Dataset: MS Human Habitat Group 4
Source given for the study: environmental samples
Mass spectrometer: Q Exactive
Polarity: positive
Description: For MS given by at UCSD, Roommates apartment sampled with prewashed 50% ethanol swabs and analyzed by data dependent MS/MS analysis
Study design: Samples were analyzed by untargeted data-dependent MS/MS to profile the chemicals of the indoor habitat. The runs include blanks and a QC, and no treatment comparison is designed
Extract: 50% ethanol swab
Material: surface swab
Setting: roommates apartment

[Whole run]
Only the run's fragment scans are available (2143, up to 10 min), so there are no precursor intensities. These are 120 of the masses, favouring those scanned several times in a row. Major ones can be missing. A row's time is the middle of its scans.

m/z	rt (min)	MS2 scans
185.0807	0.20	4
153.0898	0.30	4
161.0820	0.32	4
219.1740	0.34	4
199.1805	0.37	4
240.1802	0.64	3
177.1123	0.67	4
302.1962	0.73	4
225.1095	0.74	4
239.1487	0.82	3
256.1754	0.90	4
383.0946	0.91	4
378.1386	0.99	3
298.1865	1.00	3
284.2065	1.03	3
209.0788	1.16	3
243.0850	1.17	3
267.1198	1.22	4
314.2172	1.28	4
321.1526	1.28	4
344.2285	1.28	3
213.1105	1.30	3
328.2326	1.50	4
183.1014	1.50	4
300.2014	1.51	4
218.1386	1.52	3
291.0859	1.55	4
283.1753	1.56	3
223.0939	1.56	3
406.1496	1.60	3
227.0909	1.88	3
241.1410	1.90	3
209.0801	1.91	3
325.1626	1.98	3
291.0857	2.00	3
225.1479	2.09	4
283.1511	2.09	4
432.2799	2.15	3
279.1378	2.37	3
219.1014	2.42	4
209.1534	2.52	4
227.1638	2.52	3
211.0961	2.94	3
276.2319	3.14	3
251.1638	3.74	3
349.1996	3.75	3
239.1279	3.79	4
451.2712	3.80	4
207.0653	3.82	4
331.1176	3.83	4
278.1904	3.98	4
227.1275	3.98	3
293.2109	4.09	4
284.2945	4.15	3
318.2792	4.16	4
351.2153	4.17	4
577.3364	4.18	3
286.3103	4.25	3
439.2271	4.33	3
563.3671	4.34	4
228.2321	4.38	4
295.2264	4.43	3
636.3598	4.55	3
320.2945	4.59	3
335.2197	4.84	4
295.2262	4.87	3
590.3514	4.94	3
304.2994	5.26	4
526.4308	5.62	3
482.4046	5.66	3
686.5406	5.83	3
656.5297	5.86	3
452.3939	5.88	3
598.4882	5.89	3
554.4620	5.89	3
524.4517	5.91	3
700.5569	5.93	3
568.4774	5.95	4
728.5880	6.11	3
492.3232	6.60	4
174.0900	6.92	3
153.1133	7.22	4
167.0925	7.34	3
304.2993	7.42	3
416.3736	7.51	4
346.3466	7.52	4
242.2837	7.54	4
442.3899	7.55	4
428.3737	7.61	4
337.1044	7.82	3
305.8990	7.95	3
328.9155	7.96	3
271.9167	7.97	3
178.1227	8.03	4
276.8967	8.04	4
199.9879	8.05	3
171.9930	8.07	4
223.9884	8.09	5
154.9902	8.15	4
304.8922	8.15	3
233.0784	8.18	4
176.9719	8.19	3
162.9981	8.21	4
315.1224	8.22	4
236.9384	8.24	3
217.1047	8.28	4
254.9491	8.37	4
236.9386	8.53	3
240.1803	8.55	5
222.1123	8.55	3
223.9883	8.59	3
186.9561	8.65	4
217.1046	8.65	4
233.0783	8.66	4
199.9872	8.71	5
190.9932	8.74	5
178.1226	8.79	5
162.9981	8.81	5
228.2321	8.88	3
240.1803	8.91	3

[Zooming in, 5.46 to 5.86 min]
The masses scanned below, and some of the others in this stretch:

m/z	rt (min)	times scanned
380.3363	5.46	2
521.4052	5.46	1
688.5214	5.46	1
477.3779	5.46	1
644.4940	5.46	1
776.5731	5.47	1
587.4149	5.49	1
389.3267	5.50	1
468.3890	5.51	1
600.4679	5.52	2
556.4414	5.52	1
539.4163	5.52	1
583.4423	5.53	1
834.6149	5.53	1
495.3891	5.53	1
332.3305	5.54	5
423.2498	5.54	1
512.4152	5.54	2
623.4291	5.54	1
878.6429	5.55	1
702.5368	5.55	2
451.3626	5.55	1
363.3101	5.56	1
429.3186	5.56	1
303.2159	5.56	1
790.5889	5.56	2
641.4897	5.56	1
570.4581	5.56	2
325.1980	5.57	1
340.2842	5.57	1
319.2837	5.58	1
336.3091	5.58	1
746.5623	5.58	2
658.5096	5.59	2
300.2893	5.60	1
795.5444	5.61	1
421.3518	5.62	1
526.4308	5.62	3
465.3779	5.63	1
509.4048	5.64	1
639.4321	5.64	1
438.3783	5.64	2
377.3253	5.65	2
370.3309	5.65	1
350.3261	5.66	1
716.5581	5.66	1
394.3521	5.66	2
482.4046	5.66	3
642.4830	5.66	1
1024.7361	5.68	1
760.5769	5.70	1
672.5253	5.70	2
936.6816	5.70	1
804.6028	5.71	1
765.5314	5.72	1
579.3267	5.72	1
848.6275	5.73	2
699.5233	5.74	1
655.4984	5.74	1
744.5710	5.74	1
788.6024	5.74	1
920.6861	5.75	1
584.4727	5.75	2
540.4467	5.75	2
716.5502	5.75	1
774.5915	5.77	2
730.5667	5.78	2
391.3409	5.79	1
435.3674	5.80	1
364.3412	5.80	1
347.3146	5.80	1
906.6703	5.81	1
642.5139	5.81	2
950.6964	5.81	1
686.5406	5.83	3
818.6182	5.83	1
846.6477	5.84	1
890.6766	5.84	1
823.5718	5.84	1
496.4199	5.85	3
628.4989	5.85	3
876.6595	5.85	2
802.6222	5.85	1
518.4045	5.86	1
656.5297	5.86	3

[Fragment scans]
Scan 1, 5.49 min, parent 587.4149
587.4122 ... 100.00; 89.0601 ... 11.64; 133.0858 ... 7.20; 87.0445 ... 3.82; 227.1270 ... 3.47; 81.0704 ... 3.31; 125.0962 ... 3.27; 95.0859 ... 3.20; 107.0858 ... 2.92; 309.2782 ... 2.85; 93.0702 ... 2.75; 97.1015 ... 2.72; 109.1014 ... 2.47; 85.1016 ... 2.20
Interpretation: Formula candidates: C32H59O9+, score 0.81. Top candidate: [M+H]+ of C32H58O9. Under C32H59O9+: peaks explained: 309.2782 C20H37O2+, 227.1270 C12H19O4+, 125.0962 C8H13O+, 109.1014 C8H13+, 107.0858 C8H11+, 97.1015 C7H13+, 95.0859 C7H11+, 93.0702 C7H9+, 87.0445 C4H7O2+, 85.1016 C6H13+, 81.0704 C6H9+. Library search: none.

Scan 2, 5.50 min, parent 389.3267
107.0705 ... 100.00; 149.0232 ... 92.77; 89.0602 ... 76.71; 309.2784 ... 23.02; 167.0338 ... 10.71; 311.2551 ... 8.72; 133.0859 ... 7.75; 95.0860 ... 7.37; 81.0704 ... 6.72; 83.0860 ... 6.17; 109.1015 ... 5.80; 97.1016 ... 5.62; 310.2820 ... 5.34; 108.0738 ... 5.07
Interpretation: Ion C22H45O5+, likely [M+H]+ of C22H44O5; structure open.
Assigned peaks: m/z 81.0704 C6H9+; m/z 83.0860 C6H11+; m/z 95.0860 C7H11+; m/z 97.1016 C7H13+; m/z 107.0705 C4H11O3+; m/z 109.1015 C8H13+; m/z 309.2784 C20H37O2+
Chance of each structure for C22H44O5 [M+H]+: 2-(2-hydroxyethoxy)ethyl 12-hydroxyoctadecanoate, CCCCCCC(O)CCCCCCCCCCC(=O)OCCOCCO 30%; CCCCCCCCC(O)CCCCCCCCC(=O)OCCOCCO (in silico) 3%; none of these 67%

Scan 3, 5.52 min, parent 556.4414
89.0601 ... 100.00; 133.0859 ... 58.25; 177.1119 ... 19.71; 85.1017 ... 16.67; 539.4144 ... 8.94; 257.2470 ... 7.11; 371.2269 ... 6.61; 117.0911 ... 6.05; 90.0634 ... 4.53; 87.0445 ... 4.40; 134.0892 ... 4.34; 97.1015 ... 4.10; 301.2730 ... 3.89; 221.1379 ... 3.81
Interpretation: [M+NH4]+ of C28H58O9; a weak lead is Octaethylene glycol monododecyl ether, CCCCCCCCCCCCOCCOCCOCCOCCOCCOCCOCCOCCO or something close to it.
Assigned peaks: m/z 85.1017 C6H13+; m/z 87.0445 C4H7O2+; m/z 89.0601 C4H9O2+; m/z 97.1015 C7H13+; m/z 117.0911 C6H13O2+; m/z 177.1119 C8H17O4+; m/z 257.2470 C16H33O2+; m/z 371.2269 C16H35O9+; m/z 539.4144 C28H59O9+ loss of NH3

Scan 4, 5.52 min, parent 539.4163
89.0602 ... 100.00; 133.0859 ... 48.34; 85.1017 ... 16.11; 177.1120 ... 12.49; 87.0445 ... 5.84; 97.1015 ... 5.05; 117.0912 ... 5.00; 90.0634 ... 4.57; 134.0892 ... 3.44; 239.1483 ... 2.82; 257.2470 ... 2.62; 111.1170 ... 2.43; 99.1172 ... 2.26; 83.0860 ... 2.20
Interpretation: Appears at about the same time as scan 3, and the two masses fit one molecule, C28H58O9, as [M+NH4]+ there and [M+H]+ here. That would make the ion C28H59O9+.
Assigned peaks: m/z 85.1017 C6H13+; m/z 87.0445 C4H7O2+; m/z 89.0602 C4H9O2+; m/z 97.1015 C7H13+; m/z 117.0912 C6H13O2+; m/z 177.1120 C8H17O4+

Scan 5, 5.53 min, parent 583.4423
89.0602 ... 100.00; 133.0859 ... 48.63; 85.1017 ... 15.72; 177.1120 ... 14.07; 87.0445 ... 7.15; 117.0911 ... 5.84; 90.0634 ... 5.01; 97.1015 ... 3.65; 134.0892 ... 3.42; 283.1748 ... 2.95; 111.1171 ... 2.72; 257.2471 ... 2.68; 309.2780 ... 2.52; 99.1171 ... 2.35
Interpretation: Likely Polidocanol, CCCCCCCCCCCCOCCOCCOCCOCCOCCOCCOCCOCCOCCO or a close isomer (C30H62O10, [M+H]+).
Assigned peaks: m/z 85.1017 C6H13+; m/z 87.0445 C4H7O2+; m/z 89.0602 C4H9O2+; m/z 117.0911 C6H13O2+; m/z 177.1120 C8H17O4+

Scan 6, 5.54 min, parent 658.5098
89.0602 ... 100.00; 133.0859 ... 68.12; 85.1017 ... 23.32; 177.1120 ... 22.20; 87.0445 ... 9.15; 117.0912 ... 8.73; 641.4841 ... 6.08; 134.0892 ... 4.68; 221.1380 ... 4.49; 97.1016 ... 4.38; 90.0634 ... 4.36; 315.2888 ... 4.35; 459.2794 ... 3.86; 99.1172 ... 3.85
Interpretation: Level 3: related to the [M+NH4]+ ion of Polidocanol, CCCCCCCCCCCCOCCOCCOCCOCCOCCOCCOCCOCCOCCO, with +C3H6O (+58.0419 Da). So [M+NH4]+ of C33H68O11. The link is tentative.
Assigned peaks: m/z 85.1017 C6H13+; m/z 87.0445 C4H7O2+; m/z 89.0602 C4H9O2+; m/z 97.1016 C7H13+; m/z 99.1172 C7H15+; m/z 117.0912 C6H13O2+; m/z 177.1120 C8H17O4+; m/z 221.1380 C10H21O5+; m/z 315.2888 C19H39O3+; m/z 641.4841 C33H69O11+ loss of NH3

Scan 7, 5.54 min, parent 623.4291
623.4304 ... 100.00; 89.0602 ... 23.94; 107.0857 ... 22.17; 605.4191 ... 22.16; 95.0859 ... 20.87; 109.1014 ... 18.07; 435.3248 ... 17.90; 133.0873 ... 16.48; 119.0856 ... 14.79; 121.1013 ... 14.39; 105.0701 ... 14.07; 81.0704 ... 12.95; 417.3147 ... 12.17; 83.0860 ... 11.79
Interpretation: The ion is C39H59O6+.
Assigned peaks: m/z 81.0704 C6H9+; m/z 83.0860 C6H11+; m/z 95.0859 C7H11+; m/z 105.0701 C8H9+; m/z 107.0857 C8H11+; m/z 109.1014 C8H13+; m/z 119.0856 C9H11+; m/z 121.1013 C9H13+; m/z 417.3147 C30H41O+; m/z 435.3248 C30H43O2+; m/z 605.4191 C39H57O5+ loss of H2O; m/z 623.4304 C39H59O6+ (precursor)

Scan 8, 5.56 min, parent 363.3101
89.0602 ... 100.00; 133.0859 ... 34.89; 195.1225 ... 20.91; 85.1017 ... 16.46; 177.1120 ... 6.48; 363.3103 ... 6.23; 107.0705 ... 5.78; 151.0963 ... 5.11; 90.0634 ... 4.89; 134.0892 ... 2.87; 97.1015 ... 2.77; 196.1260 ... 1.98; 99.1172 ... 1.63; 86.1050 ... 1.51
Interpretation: The ion is C20H43O5+. Class: Organooxygen compounds.
Assigned peaks: m/z 85.1017 C6H13+; m/z 107.0705 C4H11O3+; m/z 151.0963 C6H15O4+; m/z 195.1225 C8H19O5+; m/z 363.3103 C20H43O5+ (precursor)

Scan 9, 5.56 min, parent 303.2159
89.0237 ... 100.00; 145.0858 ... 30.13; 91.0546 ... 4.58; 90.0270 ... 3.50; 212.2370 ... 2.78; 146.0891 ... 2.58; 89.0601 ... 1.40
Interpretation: [M+H]+ of C16H30O5; best candidate, uncertain: dibutyl 2-butoxybutanedioate, CCCCOC(=O)CC(OCCCC)C(=O)OCCCC.
Assigned peaks: m/z 89.0237 C3H5O3+; m/z 91.0546 C7H7+; m/z 145.0858 C7H13O3+
Chance of each structure for C16H30O5 [M+H]+: dibutyl 2-butoxybutanedioate, CCCCOC(=O)CC(OCCCC)C(=O)OCCCC 58%; bis(2-methylpropyl) 2-(2-methylpropoxy)butanedioate, CC(C)COC(=O)CC(OCC(C)C)C(=O)OCC(C)C 9%; none of these 33%

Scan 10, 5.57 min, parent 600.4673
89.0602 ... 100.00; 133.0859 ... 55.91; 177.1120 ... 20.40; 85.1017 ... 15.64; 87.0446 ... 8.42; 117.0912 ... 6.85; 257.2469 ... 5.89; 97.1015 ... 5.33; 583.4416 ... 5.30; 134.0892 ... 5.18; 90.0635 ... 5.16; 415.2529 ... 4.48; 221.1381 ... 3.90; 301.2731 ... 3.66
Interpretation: Elutes with scan 5, and the two masses fit one molecule, C30H62O10, as [M+H]+ there and [M+NH4]+ here. So this ion is probably C30H66NO10+.
Assigned peaks: m/z 85.1017 C6H13+; m/z 87.0446 C4H7O2+; m/z 89.0602 C4H9O2+; m/z 97.1015 C7H13+; m/z 117.0912 C6H13O2+; m/z 177.1120 C8H17O4+; m/z 257.2469 C16H33O2+; m/z 415.2529 C18H39O10+; m/z 583.4416 C30H63O10+ loss of NH3
Chance of each structure for C30H62O10 [M+NH4]+: CCCCCCCCCCOCC(C)OCC(C)OCCOCCOCCOCCOCCOCCOCCO 51%; Polidocanol, CCCCCCCCCCCCOCCOCCOCCOCCOCCOCCOCCOCCOCCO 3%; none of these 46%

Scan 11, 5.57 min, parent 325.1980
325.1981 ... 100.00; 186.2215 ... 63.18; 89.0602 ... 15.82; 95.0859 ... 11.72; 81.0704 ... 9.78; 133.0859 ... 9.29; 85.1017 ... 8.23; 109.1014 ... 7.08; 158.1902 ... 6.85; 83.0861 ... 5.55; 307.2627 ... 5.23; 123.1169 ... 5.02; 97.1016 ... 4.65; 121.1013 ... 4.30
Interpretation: Comes out with scan 9, and together they fit one molecule, C16H30O5, as [M+H]+ there and [M+Na]+ here. The ion is then C16H30NaO5+.

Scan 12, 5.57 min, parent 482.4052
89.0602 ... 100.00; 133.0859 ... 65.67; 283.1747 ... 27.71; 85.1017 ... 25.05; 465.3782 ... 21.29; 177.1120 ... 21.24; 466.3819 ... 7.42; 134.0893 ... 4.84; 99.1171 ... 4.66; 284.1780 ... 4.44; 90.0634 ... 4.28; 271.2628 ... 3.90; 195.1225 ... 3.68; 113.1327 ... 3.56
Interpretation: Ion C25H56NO7+, likely [M+NH4]+ of C25H52O7; structure open.
Assigned peaks: m/z 85.1017 C6H13+; m/z 99.1171 C7H15+; m/z 283.1747 C12H27O7+; m/z 465.3782 C25H53O7+ loss of NH3

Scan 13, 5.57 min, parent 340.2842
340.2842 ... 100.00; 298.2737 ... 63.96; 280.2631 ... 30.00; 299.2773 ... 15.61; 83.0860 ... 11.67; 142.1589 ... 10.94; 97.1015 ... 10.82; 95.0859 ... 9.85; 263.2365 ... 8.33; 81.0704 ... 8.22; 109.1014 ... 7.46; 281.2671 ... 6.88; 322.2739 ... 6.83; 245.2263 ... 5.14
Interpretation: Ion C20H38NO3+, likely [M+H]+ of C20H37NO3; structure open. Class: Fatty Acyls.
Assigned peaks: m/z 81.0704 C6H9+; m/z 83.0860 C6H11+; m/z 95.0859 C7H11+; m/z 97.1015 C7H13+; m/z 109.1014 C8H13+; m/z 142.1589 C9H20N+; m/z 245.2263 C18H29+; m/z 263.2365 C18H31O+ loss of C2H7NO2; m/z 280.2631 C18H34NO+ loss of C2H4O2; m/z 298.2737 C18H36NO2+ loss of C2H2O; m/z 322.2739 C20H36NO2+ loss of H2O; m/z 340.2842 C20H38NO3+ (precursor)

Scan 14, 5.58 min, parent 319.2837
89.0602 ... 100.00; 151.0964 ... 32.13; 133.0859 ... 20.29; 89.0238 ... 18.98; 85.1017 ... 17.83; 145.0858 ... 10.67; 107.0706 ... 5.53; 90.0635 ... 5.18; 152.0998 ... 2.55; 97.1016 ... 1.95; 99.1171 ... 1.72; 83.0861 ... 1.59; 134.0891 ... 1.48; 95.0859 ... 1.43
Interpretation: Tentative: Triethylene Glycol Monododecyl Ether (C18H38O4, [M+H]+), O(CCO)CCOCCOCCCCCCCCCCCC, or a close isomer. Chain isomers are possible.
Assigned peaks: m/z 85.1017 C6H13+; m/z 97.1016 C7H13+; m/z 99.1171 C7H15+; m/z 107.0706 C4H11O3+; m/z 151.0964 C6H15O4+

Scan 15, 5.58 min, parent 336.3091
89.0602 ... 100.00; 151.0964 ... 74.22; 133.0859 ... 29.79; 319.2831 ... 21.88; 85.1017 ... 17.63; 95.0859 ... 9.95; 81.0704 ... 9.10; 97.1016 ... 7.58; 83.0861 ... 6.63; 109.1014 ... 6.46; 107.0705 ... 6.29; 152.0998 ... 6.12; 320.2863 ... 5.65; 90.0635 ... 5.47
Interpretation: Comes out with scan 14, and together they fit one molecule, C18H38O4, as [M+H]+ there and [M+NH4]+ here. Likely Triethylene Glycol Monododecyl Ether, CCCCCCCCCCCCOCCOCCOCCO or a close isomer (C18H38O4, [M+NH4]+).
Assigned peaks: m/z 81.0704 C6H9+; m/z 83.0861 C6H11+; m/z 85.1017 C6H13+; m/z 95.0859 C7H11+; m/z 97.1016 C7H13+; m/z 107.0705 C4H11O3+; m/z 109.1014 C8H13+; m/z 151.0964 C6H15O4+; m/z 319.2831 C18H39O4+ loss of NH3

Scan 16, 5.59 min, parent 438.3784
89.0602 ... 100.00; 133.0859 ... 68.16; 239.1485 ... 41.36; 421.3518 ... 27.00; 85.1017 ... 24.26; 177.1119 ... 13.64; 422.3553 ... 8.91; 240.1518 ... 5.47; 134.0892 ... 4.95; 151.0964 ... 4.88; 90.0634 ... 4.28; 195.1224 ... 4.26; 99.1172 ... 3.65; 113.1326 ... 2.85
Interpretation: Ion C23H52NO6+, likely [M+NH4]+ of C23H48O6; structure open.
Assigned peaks: m/z 85.1017 C6H13+; m/z 151.0964 C6H15O4+; m/z 195.1224 C8H19O5+; m/z 239.1485 C10H23O6+; m/z 421.3518 C23H49O6+ loss of NH3

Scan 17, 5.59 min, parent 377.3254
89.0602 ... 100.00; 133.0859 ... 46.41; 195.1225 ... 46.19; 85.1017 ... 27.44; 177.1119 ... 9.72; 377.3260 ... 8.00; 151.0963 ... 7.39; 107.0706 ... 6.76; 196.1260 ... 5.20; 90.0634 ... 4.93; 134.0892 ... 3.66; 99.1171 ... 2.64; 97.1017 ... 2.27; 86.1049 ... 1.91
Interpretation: The ion is C21H45O5+.
Assigned peaks: m/z 85.1017 C6H13+; m/z 107.0706 C4H11O3+; m/z 151.0963 C6H15O4+; m/z 195.1225 C8H19O5+; m/z 377.3260 C21H45O5+ (precursor)

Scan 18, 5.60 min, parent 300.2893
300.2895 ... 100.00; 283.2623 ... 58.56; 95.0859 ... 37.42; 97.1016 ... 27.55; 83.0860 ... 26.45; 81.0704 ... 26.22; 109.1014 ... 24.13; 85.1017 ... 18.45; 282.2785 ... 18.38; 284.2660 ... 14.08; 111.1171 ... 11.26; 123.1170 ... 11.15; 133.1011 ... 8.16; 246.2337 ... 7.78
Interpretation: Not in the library, but it fragments like Heptadecanoyl Ethanolamide (CCCCCCCCCCCCCCCCC(=O)NCCO) offset by -14.0157 = -CH2. Likely C18H37NO2, observed as [M+H]+. Reads as one CH2 fewer (demethylated form or lower homolog). The formula is firmer than the structure.
Assigned peaks: m/z 81.0704 C6H9+; m/z 83.0860 C6H11+; m/z 85.1017 C6H13+; m/z 95.0859 C7H11+; m/z 97.1016 C7H13+; m/z 109.1014 C8H13+; m/z 111.1171 C8H15+; m/z 123.1170 C9H15+; m/z 282.2785 C18H36NO+ loss of H2O; m/z 283.2623 C18H35O2+ loss of NH3; m/z 300.2895 C18H38NO2+ (precursor)

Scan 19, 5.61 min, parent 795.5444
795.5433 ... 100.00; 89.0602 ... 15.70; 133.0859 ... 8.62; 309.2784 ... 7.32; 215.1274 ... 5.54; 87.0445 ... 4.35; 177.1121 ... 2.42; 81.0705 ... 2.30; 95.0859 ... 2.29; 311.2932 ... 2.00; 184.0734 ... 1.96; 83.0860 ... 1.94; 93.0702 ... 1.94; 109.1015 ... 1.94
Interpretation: Ion formula probably C39H80NaO14+. This ion alone may not settle the call.
Assigned peaks: m/z 81.0705 C6H9+; m/z 83.0860 C6H11+; m/z 87.0445 C4H7O2+; m/z 89.0602 C4H9O2+; m/z 93.0702 C7H9+; m/z 95.0859 C7H11+; m/z 109.1015 C8H13+; m/z 177.1121 C8H17O4+; m/z 215.1274 C11H19O4+; m/z 309.2784 C20H37O2+; m/z 311.2932 C20H39O2+; m/z 795.5433 C39H80NaO14+ (precursor)

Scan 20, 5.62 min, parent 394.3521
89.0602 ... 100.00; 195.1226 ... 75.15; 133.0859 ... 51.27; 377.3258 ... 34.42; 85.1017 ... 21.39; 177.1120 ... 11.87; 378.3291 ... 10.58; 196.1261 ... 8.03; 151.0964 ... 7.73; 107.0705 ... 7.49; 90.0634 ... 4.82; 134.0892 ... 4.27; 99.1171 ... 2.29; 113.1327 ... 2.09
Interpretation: Ion C21H48NO5+, likely [M+NH4]+ of C21H44O5; structure open. Class: Organooxygen compounds.
Assigned peaks: m/z 85.1017 C6H13+; m/z 107.0705 C4H11O3+; m/z 151.0964 C6H15O4+; m/z 195.1226 C8H19O5+; m/z 377.3258 C21H45O5+ loss of NH3

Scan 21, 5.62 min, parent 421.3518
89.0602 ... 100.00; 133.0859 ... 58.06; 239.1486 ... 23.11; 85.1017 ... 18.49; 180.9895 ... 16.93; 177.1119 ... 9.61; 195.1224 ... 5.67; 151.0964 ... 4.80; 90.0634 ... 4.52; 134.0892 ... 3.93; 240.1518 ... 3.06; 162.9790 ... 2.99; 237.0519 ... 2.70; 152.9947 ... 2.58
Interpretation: Elutes with scan 16, and the two masses fit one molecule, C23H48O6, as [M+NH4]+ there and [M+H]+ here. So this ion is probably C23H49O6+.
Assigned peaks: m/z 85.1017 C6H13+; m/z 151.0964 C6H15O4+; m/z 195.1224 C8H19O5+; m/z 239.1486 C10H23O6+
Chance of each structure for C23H48O6 [M+H]+: 2-[2-[2-[2-(2-tridecoxyethoxy)ethoxy]ethoxy]ethoxy]ethanol, CCCCCCCCCCCCCOCCOCCOCCOCCOCCO 46%; CC(C)CC(C)CC(C)CC(C)COCCOCCOCCOCCOCCO 4%; CC(C)CC(C)CCCC(C)CCOCCOCCOCCOCCOCCO 3%; none of these 47%

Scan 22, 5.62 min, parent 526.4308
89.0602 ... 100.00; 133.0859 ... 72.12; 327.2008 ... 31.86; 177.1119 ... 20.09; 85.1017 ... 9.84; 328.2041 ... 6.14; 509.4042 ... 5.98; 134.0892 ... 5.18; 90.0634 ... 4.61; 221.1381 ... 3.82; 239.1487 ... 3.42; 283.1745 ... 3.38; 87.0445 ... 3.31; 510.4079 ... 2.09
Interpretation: Ion C27H60NO8+, likely [M+NH4]+ of C27H56O8; structure open.
Assigned peaks: m/z 85.1017 C6H13+; m/z 327.2008 C14H31O8+; m/z 509.4042 C27H57O8+ loss of NH3
Chance of each structure for C27H56O8 [M+NH4]+: CCCCCCCCCCCCCOCCOCCOCCOCCOCCOCCOCCO 19%; CCCCCCCCCCCC(C)OCCOCCOCCOCCOCCOCCOCCO (in silico) 10%; none of these 71%

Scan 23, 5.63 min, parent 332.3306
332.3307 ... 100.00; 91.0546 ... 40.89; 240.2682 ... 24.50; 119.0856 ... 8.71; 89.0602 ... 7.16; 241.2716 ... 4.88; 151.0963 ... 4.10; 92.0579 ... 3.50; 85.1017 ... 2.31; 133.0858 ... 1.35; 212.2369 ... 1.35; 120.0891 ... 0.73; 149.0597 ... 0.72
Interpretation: Benzyl-dimethyl-tetradecylammonium, CCCCCCCCCCCCCC[N+](C)(C)Cc1ccccc1 or a close isomer (C23H42N, [M]+).
Assigned peaks: m/z 85.1017 C6H13+; m/z 91.0546 C7H7+; m/z 119.0856 C9H11+; m/z 240.2682 C16H34N+ loss of C7H8; m/z 332.3307 C23H42N+ (precursor)

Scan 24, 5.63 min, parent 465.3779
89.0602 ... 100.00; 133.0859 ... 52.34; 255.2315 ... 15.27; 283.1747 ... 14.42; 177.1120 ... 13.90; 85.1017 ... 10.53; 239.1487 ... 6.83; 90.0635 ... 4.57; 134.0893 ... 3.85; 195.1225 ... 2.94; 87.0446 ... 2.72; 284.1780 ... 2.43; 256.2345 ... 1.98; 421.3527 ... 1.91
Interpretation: Appears at about the same time as scan 12, and together they fit one molecule, C25H52O7, as [M+NH4]+ there and [M+H]+ here. That would make the ion C25H53O7+.
Assigned peaks: m/z 85.1017 C6H13+; m/z 239.1487 C10H23O6+; m/z 255.2315 C16H31O2+; m/z 283.1747 C12H27O7+
Chance of each structure for C25H52O7 [M+H]+: CCCCCCCCCCCCCOCCOCCOCCOCCOCCOCCO 26%; CC(C)CCCCCCCCCCOCCOCCOCCOCCOCCOCCO 4%; none of these 70%

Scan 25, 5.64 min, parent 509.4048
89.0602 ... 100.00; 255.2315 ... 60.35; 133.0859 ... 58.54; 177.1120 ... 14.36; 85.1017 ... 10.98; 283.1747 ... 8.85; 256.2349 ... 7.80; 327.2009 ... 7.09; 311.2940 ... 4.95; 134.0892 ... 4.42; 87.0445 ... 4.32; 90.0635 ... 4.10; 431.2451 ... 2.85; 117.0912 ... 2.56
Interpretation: Appears at about the same time as scan 22, and together they fit one molecule, C27H56O8, as [M+NH4]+ there and [M+H]+ here. So this ion is probably C27H57O8+.
Assigned peaks: m/z 85.1017 C6H13+; m/z 87.0445 C4H7O2+; m/z 255.2315 C16H31O2+; m/z 283.1747 C12H27O7+; m/z 327.2009 C14H31O8+
Chance of each structure for C27H56O8 [M+H]+: CCCCCCCCCCCCCOCCOCCOCCOCCOCCOCCOCCO 11%; CC(C)CCCCCCCCCCOCCOCCOCCOCCOCCOCCOCCO 5%; none of these 84%

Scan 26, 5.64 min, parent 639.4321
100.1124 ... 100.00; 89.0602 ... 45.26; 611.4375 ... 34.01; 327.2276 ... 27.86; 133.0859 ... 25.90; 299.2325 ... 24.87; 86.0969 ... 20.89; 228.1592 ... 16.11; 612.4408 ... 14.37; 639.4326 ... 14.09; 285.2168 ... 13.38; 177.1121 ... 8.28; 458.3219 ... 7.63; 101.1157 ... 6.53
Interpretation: Ion C33H59N4O8+, likely [M+H]+ of C33H58N4O8; structure open.
Assigned peaks: m/z 86.0969 C5H12N+; m/z 100.1124 C6H14N+; m/z 228.1592 C12H22NO3+; m/z 285.2168 C15H29N2O3+; m/z 299.2325 C16H31N2O3+; m/z 327.2276 C17H31N2O4+; m/z 458.3219 C23H44N3O6+; m/z 611.4375 C32H59N4O7+ loss of CO; m/z 639.4326 C33H59N4O8+ (precursor)
Chance of each structure for C33H58N4O8 [M+H]+: Sporidesmolide-I, CC(C)CC1N=C(O)C(C(C)C)N=C(O)C(C(C)C)OC(=O)C(CC(C)C)N(C)C(=O)C(C(C)C)N=C(O)C(C(C)C)OC1=O 22%; CC(C)CC1NC(=O)C(C(C)C)NC(=O)CC(C)COC(=O)C(CC(C)C)N(C)C(=O)C(C(C)C)NC(=O)C(C(C)C)OC1=O 20%; none of these 58%

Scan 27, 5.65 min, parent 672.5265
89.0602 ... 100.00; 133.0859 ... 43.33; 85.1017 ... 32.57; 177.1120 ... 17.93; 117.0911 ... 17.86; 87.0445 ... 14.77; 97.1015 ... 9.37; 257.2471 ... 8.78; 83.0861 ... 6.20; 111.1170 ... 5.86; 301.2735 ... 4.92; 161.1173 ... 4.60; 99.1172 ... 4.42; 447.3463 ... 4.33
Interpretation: Ion C34H74NO11+, likely [M+NH4]+ of C34H70O11; structure open.
Assigned peaks: m/z 83.0861 C6H11+; m/z 85.1017 C6H13+; m/z 87.0445 C4H7O2+; m/z 89.0602 C4H9O2+; m/z 97.1015 C7H13+; m/z 99.1172 C7H15+; m/z 111.1170 C8H15+; m/z 117.0911 C6H13O2+; m/z 161.1173 C8H17O3+; m/z 177.1120 C8H17O4+; m/z 257.2471 C16H33O2+; m/z 301.2735 C18H37O3+
Chance of each structure for C34H70O11 [M+NH4]+: CCCCCCCCCCCCCCOCCOCCOCCOCCOCCOCCOCCOCCOCCOCCO 50%; none of these 50%

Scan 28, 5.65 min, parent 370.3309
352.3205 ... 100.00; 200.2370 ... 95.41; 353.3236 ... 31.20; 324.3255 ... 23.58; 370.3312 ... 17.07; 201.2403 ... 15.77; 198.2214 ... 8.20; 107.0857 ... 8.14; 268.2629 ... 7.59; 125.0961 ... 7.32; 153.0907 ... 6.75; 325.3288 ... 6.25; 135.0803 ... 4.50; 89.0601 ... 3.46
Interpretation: Ion C22H44NO3+, likely [M+H]+ of C22H43NO3; structure open. Class: Fatty Acyls.
Assigned peaks: m/z 107.0857 C8H11+; m/z 125.0961 C8H13O+; m/z 135.0803 C9H11O+; m/z 153.0907 C9H13O2+; m/z 198.2214 C13H28N+; m/z 200.2370 C13H30N+; m/z 268.2629 C17H34NO+; m/z 324.3255 C21H42NO+ loss of CH2O2; m/z 352.3205 C22H42NO2+ loss of H2O; m/z 370.3312 C22H44NO3+ (precursor)

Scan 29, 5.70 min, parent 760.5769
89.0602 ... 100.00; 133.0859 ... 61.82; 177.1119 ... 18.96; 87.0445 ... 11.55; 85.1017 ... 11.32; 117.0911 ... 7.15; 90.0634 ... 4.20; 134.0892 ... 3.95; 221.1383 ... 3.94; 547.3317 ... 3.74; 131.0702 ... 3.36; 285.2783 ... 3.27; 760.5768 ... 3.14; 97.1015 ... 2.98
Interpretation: Ion C38H82NO13+, likely [M+NH4]+ of C38H78O13; structure open. Class: Organooxygen compounds.
Assigned peaks: m/z 85.1017 C6H13+; m/z 87.0445 C4H7O2+; m/z 89.0602 C4H9O2+; m/z 117.0911 C6H13O2+; m/z 177.1119 C8H17O4+; m/z 760.5768 C38H82NO13+ (precursor)

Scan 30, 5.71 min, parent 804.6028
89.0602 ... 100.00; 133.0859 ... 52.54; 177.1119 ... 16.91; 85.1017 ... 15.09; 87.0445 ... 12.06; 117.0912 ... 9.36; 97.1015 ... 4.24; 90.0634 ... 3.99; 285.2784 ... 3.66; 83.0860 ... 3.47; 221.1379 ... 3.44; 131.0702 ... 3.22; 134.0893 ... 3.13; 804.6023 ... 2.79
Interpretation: Ion C40H86NO14+, likely [M+NH4]+ of C40H82O14; structure open.
Assigned peaks: m/z 85.1017 C6H13+; m/z 87.0445 C4H7O2+; m/z 89.0602 C4H9O2+; m/z 97.1015 C7H13+; m/z 117.0912 C6H13O2+; m/z 177.1119 C8H17O4+; m/z 804.6023 C40H86NO14+ (precursor)
Chance of each structure for C40H82O14 [M+NH4]+: CCCCCCCCCCCCCCOCCOCCOCCOCCOCCOCCOCCOCCOCCOCCOCCOCCOCCO 49%; none of these 51%

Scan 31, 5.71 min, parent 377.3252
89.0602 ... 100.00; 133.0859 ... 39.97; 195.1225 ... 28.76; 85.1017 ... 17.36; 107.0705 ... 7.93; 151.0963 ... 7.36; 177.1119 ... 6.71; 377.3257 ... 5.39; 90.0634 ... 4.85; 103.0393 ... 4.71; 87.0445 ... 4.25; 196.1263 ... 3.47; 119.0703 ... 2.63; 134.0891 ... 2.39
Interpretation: Appears at about the same time as scan 20, and together they fit one molecule, C21H44O5, as [M+NH4]+ there and [M+H]+ here. So this ion is probably C21H45O5+.
Assigned peaks: m/z 85.1017 C6H13+; m/z 87.0445 C4H7O2+; m/z 103.0393 C4H7O3+; m/z 107.0705 C4H11O3+; m/z 151.0963 C6H15O4+; m/z 195.1225 C8H19O5+; m/z 377.3257 C21H45O5+ (precursor)
Chance of each structure for C21H44O5 [M+H]+: 2-[2-[2-(2-tridecoxyethoxy)ethoxy]ethoxy]ethanol, CCCCCCCCCCCCCOCCOCCOCCOCCO 43%; 2-[2-[2-[2-(11-methyldodecoxy)ethoxy]ethoxy]ethoxy]ethanol, CC(C)CCCCCCCCCCOCCOCCOCCOCCO 5%; none of these 52%

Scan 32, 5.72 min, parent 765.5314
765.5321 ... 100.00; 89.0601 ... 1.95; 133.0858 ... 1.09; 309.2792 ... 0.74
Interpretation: Comes out with scan 29, and the two masses fit one molecule, C38H78O13, as [M+NH4]+ there and [M+Na]+ here. So this ion is probably C38H78NaO13+.
Assigned peaks: m/z 89.0601 C4H9O2+; m/z 309.2792 C20H37O2+; m/z 765.5321 C38H78NaO13+ (precursor)

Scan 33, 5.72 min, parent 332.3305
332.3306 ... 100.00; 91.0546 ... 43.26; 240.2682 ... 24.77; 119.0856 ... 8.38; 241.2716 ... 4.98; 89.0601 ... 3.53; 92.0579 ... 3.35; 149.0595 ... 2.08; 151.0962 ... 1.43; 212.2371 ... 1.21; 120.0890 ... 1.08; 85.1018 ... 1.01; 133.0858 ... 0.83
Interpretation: Benzyl-dimethyl-tetradecylammonium, CCCCCCCCCCCCCC[N+](C)(C)Cc1ccccc1 or a close isomer (C23H42N, [M]+). Class: Benzene and substituted derivatives.
Assigned peaks: m/z 91.0546 C7H7+; m/z 119.0856 C9H11+; m/z 240.2682 C16H34N+ loss of C7H8; m/z 332.3306 C23H42N+ (precursor)

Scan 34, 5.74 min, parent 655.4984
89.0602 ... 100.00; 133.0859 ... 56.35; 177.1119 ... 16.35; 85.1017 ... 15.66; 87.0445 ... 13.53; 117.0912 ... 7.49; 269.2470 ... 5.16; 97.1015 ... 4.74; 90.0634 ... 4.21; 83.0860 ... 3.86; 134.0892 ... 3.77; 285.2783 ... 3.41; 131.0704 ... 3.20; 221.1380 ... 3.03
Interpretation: Elutes with scan 27, and the two masses fit one molecule, C34H70O11, as [M+NH4]+ there and [M+H]+ here. [M+H]+ of C34H70O11; a weak lead is CCCCCCCCCCCCCCOCCOCCOCCOCCOCCOCCOCCOCCOCCOCCO or something close to it. Class: Organooxygen compounds.
Assigned peaks: m/z 85.1017 C6H13+; m/z 87.0445 C4H7O2+; m/z 89.0602 C4H9O2+; m/z 97.1015 C7H13+; m/z 117.0912 C6H13O2+; m/z 177.1119 C8H17O4+; m/z 269.2470 C17H33O2+

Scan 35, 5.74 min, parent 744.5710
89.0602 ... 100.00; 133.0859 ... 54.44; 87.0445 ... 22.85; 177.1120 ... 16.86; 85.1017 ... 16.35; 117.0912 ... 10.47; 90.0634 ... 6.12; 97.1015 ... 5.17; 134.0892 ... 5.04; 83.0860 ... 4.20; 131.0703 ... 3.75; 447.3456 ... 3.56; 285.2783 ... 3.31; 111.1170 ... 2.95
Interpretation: By mass alone: 117.0912 C6H13O2+, 97.1015 C7H13+, 89.0602 C4H9O2+, 87.0445 C4H7O2+, 85.1017 C6H13+. Commonly read as 89.0602 (polyethylene glycol unit), though other structures fit. No formula scored well. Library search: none.

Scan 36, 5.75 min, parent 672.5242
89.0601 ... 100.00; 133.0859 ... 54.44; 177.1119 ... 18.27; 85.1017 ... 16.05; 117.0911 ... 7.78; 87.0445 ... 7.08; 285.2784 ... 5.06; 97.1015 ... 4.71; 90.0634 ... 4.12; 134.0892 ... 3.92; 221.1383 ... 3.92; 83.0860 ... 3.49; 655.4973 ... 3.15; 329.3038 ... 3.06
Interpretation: Appears at about the same time as scan 34, and together they fit one molecule, C34H70O11, as [M+H]+ there and [M+NH4]+ here. So this ion is probably C34H74NO11+.
Assigned peaks: m/z 85.1017 C6H13+; m/z 87.0445 C4H7O2+; m/z 89.0601 C4H9O2+; m/z 97.1015 C7H13+; m/z 117.0911 C6H13O2+; m/z 177.1119 C8H17O4+; m/z 285.2784 C18H37O2+
Chance of each structure for C34H70O11 [M+NH4]+: CCCCCCCCCCCCCCOCCOCCOCCOCCOCCOCCOCCOCCOCCOCCO 50%; none of these 50%

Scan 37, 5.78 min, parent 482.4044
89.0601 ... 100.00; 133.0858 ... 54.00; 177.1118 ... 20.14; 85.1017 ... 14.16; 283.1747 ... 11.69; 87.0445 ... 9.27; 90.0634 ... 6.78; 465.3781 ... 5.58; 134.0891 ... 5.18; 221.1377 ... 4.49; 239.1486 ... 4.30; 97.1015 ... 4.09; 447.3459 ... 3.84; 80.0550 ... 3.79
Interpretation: Ion C25H56NO7+, likely [M+NH4]+ of C25H52O7; structure open.
Assigned peaks: m/z 85.1017 C6H13+; m/z 87.0445 C4H7O2+; m/z 97.1015 C7H13+; m/z 239.1486 C10H23O6+; m/z 283.1747 C12H27O7+; m/z 465.3781 C25H53O7+ loss of NH3

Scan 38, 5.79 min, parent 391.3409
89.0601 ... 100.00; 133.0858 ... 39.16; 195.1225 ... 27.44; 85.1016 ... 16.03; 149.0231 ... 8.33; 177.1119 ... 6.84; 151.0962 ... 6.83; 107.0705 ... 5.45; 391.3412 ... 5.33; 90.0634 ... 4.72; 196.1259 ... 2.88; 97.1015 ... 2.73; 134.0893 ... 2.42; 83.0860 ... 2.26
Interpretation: The ion is C22H47O5+. Class: Organooxygen compounds.
Assigned peaks: m/z 85.1016 C6H13+; m/z 107.0705 C4H11O3+; m/z 151.0962 C6H15O4+; m/z 195.1225 C8H19O5+; m/z 391.3412 C22H47O5+ (precursor)

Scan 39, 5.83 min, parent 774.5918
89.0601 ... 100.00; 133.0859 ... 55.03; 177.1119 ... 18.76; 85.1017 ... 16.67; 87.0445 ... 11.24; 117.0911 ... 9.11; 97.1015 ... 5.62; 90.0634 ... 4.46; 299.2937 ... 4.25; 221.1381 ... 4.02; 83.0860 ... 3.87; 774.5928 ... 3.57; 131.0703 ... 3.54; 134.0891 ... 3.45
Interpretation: Ion C39H84NO13+, likely [M+NH4]+ of C39H80O13; structure open.
Assigned peaks: m/z 85.1017 C6H13+; m/z 87.0445 C4H7O2+; m/z 89.0601 C4H9O2+; m/z 97.1015 C7H13+; m/z 117.0911 C6H13O2+; m/z 177.1119 C8H17O4+; m/z 221.1381 C10H21O5+; m/z 299.2937 C19H39O2+; m/z 774.5928 C39H84NO13+ (precursor)
Chance of each structure for C39H80O13 [M+NH4]+: CCCCCCCCCCCCCCCOCCOCCOCCOCCOCCOCCOCCOCCOCCOCCOCCOCCO 49%; none of these 51%

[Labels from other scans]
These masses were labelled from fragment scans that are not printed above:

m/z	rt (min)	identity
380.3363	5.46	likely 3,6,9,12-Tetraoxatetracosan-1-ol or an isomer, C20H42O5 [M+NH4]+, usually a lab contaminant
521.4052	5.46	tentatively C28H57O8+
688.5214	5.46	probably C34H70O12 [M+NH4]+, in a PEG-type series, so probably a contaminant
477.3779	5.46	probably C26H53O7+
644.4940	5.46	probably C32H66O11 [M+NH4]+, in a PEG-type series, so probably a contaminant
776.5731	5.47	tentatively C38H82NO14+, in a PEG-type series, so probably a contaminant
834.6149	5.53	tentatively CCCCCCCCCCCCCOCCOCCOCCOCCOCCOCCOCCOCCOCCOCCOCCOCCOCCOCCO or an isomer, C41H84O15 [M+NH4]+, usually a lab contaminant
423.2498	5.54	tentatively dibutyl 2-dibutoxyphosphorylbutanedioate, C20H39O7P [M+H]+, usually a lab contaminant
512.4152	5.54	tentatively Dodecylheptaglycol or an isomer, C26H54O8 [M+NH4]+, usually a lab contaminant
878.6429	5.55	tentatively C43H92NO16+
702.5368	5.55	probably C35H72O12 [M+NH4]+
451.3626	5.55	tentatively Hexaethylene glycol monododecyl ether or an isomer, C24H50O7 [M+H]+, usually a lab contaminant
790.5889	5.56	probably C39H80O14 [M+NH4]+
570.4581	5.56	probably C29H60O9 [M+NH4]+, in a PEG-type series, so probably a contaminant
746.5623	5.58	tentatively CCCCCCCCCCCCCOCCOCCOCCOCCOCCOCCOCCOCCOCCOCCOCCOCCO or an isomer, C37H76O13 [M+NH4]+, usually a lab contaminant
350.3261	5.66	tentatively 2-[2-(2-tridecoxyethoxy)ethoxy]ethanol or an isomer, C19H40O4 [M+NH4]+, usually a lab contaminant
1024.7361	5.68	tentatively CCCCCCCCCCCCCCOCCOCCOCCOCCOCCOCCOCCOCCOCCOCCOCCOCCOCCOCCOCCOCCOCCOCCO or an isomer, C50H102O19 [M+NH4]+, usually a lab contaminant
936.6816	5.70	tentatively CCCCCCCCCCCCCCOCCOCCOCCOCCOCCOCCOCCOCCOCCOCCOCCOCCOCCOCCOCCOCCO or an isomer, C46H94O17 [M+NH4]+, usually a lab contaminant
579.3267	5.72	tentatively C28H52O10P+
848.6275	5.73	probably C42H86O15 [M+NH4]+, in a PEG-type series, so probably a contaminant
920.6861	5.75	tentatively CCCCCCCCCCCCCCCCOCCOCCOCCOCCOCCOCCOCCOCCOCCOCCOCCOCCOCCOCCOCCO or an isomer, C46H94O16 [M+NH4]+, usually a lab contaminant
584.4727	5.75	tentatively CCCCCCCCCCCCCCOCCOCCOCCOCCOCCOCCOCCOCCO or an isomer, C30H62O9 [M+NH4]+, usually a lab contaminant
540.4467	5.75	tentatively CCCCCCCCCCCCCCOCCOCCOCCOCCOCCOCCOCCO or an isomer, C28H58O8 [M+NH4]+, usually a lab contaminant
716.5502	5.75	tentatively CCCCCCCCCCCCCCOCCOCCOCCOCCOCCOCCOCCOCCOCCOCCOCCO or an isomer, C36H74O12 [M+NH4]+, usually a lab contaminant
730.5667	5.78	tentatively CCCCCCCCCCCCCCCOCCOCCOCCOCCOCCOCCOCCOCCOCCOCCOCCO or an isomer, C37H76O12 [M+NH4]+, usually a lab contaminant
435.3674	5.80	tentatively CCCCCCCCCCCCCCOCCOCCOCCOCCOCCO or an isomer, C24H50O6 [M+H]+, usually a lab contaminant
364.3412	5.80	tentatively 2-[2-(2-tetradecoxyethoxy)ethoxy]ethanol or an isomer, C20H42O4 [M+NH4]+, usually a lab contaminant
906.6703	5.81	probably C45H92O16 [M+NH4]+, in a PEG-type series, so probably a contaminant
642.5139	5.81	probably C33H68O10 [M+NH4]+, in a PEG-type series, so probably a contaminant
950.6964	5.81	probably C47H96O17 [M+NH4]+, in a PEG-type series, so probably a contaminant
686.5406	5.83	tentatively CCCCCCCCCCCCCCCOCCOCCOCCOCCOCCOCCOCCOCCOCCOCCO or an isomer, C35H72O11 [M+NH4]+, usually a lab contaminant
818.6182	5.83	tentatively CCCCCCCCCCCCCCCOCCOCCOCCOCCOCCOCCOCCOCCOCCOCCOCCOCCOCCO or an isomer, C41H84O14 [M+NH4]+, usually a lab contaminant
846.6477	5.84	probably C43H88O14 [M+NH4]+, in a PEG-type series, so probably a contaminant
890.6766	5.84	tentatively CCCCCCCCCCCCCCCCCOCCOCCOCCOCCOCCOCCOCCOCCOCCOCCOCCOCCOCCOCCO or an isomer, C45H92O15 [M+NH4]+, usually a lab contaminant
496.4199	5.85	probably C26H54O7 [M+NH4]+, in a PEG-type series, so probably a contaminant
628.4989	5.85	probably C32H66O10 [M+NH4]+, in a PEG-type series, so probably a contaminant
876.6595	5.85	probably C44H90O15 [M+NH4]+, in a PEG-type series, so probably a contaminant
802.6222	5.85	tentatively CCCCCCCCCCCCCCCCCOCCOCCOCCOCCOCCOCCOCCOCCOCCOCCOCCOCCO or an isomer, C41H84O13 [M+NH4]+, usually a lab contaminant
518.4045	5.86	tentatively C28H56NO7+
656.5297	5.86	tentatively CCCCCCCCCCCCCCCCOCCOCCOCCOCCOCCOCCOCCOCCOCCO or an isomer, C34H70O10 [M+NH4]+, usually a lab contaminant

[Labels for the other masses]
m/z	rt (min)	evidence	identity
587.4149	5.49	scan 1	unassigned
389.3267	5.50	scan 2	probably C22H44O5 [M+H]+
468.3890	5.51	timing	probably [M+NH4]+ of the molecule that gives 451.3626 (tentatively Hexaethylene glycol monododecyl ether or an isomer), usually a lab contaminant
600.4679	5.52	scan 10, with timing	probably [M+NH4]+ of the molecule that gives 583.4423 (likely Polidocanol or an isomer), usually a lab contaminant
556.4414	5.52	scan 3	tentatively Octaethylene glycol monododecyl ether or an isomer, C28H58O9 [M+NH4]+, usually a lab contaminant
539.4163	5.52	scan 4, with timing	probably [M+H]+ of the molecule that gives 556.4414 (tentatively Octaethylene glycol monododecyl ether or an isomer), usually a lab contaminant
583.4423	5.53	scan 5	likely Polidocanol or an isomer, C30H62O10 [M+H]+, usually a lab contaminant
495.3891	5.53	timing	probably [M+H]+ of the molecule that gives 512.4152 (tentatively Dodecylheptaglycol or an isomer), usually a lab contaminant
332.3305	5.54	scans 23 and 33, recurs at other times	Benzyl-dimethyl-tetradecylammonium or an isomer, C23H42N [M]+, usually a lab contaminant (perhaps background, or a peak's tail)
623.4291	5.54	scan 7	C39H59O6+
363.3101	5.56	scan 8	C20H43O5+, in a PEG-type series, so probably a contaminant
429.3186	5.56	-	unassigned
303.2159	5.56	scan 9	tentatively dibutyl 2-butoxybutanedioate, C16H30O5 [M+H]+, usually a lab contaminant
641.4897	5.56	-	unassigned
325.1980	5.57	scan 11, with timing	probably [M+Na]+ of the molecule that gives 303.2159 (tentatively dibutyl 2-butoxybutanedioate), usually a lab contaminant
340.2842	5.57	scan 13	probably C20H37NO3 [M+H]+
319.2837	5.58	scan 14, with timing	probably [M+H]+ of the molecule that gives 336.3091 (likely Triethylene Glycol Monododecyl Ether or an isomer), usually a lab contaminant
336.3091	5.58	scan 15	likely Triethylene Glycol Monododecyl Ether or an isomer, C18H38O4 [M+NH4]+, usually a lab contaminant
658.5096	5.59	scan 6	probably C33H68O11 [M+NH4]+
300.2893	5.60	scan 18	probably C18H37NO2 [M+H]+
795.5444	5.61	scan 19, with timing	probably [M+Na]+ of the molecule that gives 790.5889 (C39H80O14)
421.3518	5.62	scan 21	probably C23H48O6 [M+H]+, in a PEG-type series, so probably a contaminant
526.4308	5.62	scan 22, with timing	probably [M+NH4]+ of the molecule that gives 509.4048 (C27H56O8), in a PEG-type series, so probably a contaminant
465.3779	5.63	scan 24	probably C25H52O7 [M+H]+, in a PEG-type series, so probably a contaminant
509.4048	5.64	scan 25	probably C27H56O8 [M+H]+, in a PEG-type series, so probably a contaminant
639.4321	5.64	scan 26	probably C33H58N4O8 [M+H]+
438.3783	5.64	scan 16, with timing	probably [M+NH4]+ of the molecule that gives 421.3518 (C23H48O6), in a PEG-type series, so probably a contaminant
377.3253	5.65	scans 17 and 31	probably C21H44O5 [M+H]+, in a PEG-type series, so probably a contaminant
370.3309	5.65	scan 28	probably C22H43NO3 [M+H]+
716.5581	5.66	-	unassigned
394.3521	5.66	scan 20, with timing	probably [M+NH4]+ of the molecule that gives 377.3253 (C21H44O5), in a PEG-type series, so probably a contaminant
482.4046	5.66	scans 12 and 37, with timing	probably [M+NH4]+ of the molecule that gives 465.3779 (C25H52O7), in a PEG-type series, so probably a contaminant
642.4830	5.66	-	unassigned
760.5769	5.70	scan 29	probably C38H78O13 [M+NH4]+, in a PEG-type series, so probably a contaminant
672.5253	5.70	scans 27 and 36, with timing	probably [M+NH4]+ of the molecule that gives 655.4984 (C34H70O11), usually a lab contaminant
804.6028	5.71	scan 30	probably C40H82O14 [M+NH4]+, in a PEG-type series, so probably a contaminant
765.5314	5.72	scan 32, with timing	probably [M+Na]+ of the molecule that gives 760.5769 (C38H78O13), in a PEG-type series, so probably a contaminant
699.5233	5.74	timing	probably [M+H]+ of the molecule that gives 716.5502 (C36H74O12), usually a lab contaminant
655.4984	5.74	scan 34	tentatively CCCCCCCCCCCCCCOCCOCCOCCOCCOCCOCCOCCOCCOCCOCCO or an isomer, C34H70O11 [M+H]+, usually a lab contaminant
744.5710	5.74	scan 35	unassigned
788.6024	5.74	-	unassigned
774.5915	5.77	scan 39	probably C39H80O13 [M+NH4]+, in a PEG-type series, so probably a contaminant
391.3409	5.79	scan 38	C22H47O5+
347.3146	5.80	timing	probably [M+H]+ of the molecule that gives 364.3412 (tentatively 2-[2-(2-tetradecoxyethoxy)ethoxy]ethanol or an isomer), usually a lab contaminant
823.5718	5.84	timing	probably [M+Na]+ of the molecule that gives 818.6182 (C41H84O14), usually a lab contaminant

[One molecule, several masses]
- At 5.52 min, 2 masses probably come from one molecule, tentatively Octaethylene glycol monododecyl ether or an isomer (C28H58O9), usually a lab contaminant: 556.4414 [M+NH4]+ and 539.4163 [M+H]+.
- At 5.53 min, 2 masses probably come from one molecule, likely Polidocanol or an isomer (C30H62O10), usually a lab contaminant: 583.4423 [M+H]+ and 600.4679 [M+NH4]+.
- At 5.54 min, 2 masses probably come from one molecule, tentatively Dodecylheptaglycol or an isomer (C26H54O8), usually a lab contaminant: 512.4152 [M+NH4]+ and 495.3891 [M+H]+.
- At 5.55 min, 2 masses probably come from one molecule, tentatively Hexaethylene glycol monododecyl ether or an isomer (C24H50O7), usually a lab contaminant: 451.3626 [M+H]+ and 468.3890 [M+NH4]+.
- At 5.56 min, 2 masses probably come from one molecule, tentatively dibutyl 2-butoxybutanedioate (C16H30O5), usually a lab contaminant: 303.2159 [M+H]+ and 325.1980 [M+Na]+.
- At 5.56 min, 2 masses probably come from one molecule, C39H80O14: 790.5889 [M+NH4]+ and 795.5444 [M+Na]+.
- At 5.58 min, 2 masses probably come from one molecule, likely Triethylene Glycol Monododecyl Ether or an isomer (C18H38O4), usually a lab contaminant: 336.3091 [M+NH4]+ and 319.2837 [M+H]+.
- At 5.62 min, 2 masses probably come from one molecule, C23H48O6, in a PEG-type series, so probably a contaminant: 421.3518 [M+H]+ and 438.3783 [M+NH4]+.
- At 5.63 min, 2 masses probably come from one molecule, C25H52O7, in a PEG-type series, so probably a contaminant: 465.3779 [M+H]+ and 482.4046 [M+NH4]+.
- At 5.64 min, 2 masses probably come from one molecule, C27H56O8, in a PEG-type series, so probably a contaminant: 509.4048 [M+H]+ and 526.4308 [M+NH4]+.
- At 5.65 min, 2 masses probably come from one molecule, C21H44O5, in a PEG-type series, so probably a contaminant: 377.3253 [M+H]+ and 394.3521 [M+NH4]+.
- At 5.70 min, 2 masses probably come from one molecule, C38H78O13, in a PEG-type series, so probably a contaminant: 760.5769 [M+NH4]+ and 765.5314 [M+Na]+.
- At 5.74 min, 2 masses probably come from one molecule, tentatively CCCCCCCCCCCCCCOCCOCCOCCOCCOCCOCCOCCOCCOCCOCCO or an isomer (C34H70O11), usually a lab contaminant: 655.4984 [M+H]+ and 672.5253 [M+NH4]+.
- At 5.75 min, 2 masses probably come from one molecule, tentatively CCCCCCCCCCCCCCOCCOCCOCCOCCOCCOCCOCCOCCOCCOCCOCCO or an isomer (C36H74O12), usually a lab contaminant: 716.5502 [M+NH4]+ and 699.5233 [M+H]+.
- At 5.80 min, 2 masses probably come from one molecule, tentatively 2-[2-(2-tetradecoxyethoxy)ethoxy]ethanol or an isomer (C20H42O4), usually a lab contaminant: 364.3412 [M+NH4]+ and 347.3146 [M+H]+.
- At 5.83 min, 2 masses probably come from one molecule, tentatively CCCCCCCCCCCCCCCOCCOCCOCCOCCOCCOCCOCCOCCOCCOCCOCCOCCOCCO or an isomer (C41H84O14), usually a lab contaminant: 818.6182 [M+NH4]+ and 823.5718 [M+Na]+.